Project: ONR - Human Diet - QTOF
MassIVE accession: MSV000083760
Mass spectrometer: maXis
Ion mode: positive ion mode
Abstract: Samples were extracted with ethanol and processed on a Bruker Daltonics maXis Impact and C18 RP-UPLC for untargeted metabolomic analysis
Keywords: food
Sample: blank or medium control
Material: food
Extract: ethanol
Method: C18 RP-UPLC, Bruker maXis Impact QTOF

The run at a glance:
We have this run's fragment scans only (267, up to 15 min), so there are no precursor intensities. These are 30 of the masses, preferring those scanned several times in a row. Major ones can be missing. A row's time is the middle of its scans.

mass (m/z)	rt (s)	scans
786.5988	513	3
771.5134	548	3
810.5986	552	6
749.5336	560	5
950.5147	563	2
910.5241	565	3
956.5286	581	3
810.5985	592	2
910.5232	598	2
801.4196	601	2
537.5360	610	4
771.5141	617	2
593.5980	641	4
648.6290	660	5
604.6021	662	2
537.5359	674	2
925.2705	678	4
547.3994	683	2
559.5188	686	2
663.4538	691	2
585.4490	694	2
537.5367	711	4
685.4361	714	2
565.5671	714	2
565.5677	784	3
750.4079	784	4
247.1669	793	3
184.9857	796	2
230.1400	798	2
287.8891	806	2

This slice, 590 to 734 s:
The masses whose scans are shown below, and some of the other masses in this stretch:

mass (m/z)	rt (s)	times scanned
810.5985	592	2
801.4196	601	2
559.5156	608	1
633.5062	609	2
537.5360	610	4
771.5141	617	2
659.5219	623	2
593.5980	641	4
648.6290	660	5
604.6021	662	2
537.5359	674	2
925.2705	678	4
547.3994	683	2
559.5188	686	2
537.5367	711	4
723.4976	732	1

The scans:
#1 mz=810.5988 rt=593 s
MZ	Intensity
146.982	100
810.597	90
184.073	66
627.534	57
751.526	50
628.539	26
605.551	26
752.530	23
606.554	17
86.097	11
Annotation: Best ion formula, uncertain: C46H85NO8P+. Likely class: Glycerophospholipids. This scan alone may not settle the call.
Fragment ions: 810.597: C46H85NO8P+ (precursor); 751.526: C43H76O8P+ loss of C3H9N; 627.534: C41H71O4+ loss of C5H14NO4P; 605.551: C39H73O4+; 184.073: C5H15NO4P+; 86.097: C5H12N+

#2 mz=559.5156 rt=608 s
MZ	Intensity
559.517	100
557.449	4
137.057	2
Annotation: Ion formula C34H68N2NaO2+; adduct and structure open. This ion alone may not settle the call.

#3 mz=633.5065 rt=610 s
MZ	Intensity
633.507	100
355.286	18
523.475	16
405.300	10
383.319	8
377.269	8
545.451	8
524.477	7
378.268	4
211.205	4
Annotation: Ion formula C37H70NaO6+; adduct and structure open. This scan alone may not settle the call.

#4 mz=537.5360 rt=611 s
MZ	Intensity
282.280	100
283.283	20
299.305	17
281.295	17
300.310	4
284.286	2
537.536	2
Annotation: Tentatively N-[2-(hexadecanoylamino)ethyl]hexadecanamide, CCCCCCCCCCCCCCCC(=O)NCCNC(=O)CCCCCCCCCCCCCCC or a related isomer (C34H68N2O2, [M+H]+).
Fragment ions: 537.536: C34H69N2O2+ (precursor); 299.305: C18H39N2O+; 282.280: C18H36NO+; 281.295: C18H37N2+

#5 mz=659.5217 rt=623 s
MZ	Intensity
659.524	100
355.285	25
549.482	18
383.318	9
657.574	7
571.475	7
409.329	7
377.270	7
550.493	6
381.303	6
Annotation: Ion formula C39H72NaO6+; adduct and structure open. This scan alone may not settle the call.

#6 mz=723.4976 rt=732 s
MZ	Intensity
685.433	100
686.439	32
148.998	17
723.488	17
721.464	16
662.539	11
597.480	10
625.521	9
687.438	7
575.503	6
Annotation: Best ion formula, uncertain: C39H73NaO8P+. This scan alone may not settle the call. Much of the strong signal is not assigned to this ion.

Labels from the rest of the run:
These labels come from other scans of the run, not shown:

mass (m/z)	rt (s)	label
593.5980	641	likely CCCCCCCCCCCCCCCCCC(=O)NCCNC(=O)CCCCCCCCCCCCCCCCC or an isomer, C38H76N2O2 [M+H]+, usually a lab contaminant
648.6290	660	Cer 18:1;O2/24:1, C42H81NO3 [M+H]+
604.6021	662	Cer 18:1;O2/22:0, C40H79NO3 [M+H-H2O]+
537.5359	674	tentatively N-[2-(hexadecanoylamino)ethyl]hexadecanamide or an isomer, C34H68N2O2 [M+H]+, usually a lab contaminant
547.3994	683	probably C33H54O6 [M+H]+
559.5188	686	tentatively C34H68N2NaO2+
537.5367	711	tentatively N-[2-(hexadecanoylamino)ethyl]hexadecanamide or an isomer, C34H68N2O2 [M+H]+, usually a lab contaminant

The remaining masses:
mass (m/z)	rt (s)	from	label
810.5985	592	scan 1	tentatively C46H85NO8P+
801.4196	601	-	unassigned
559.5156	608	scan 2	probably C34H68N2NaO2+
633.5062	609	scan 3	probably C37H70NaO6+
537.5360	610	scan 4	tentatively N-[2-(hexadecanoylamino)ethyl]hexadecanamide or an isomer, C34H68N2O2 [M+H]+, usually a lab contaminant
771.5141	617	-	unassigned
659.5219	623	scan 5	probably C39H72NaO6+
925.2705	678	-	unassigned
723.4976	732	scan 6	tentatively C39H73NaO8P+ (the spectrum may be mixed)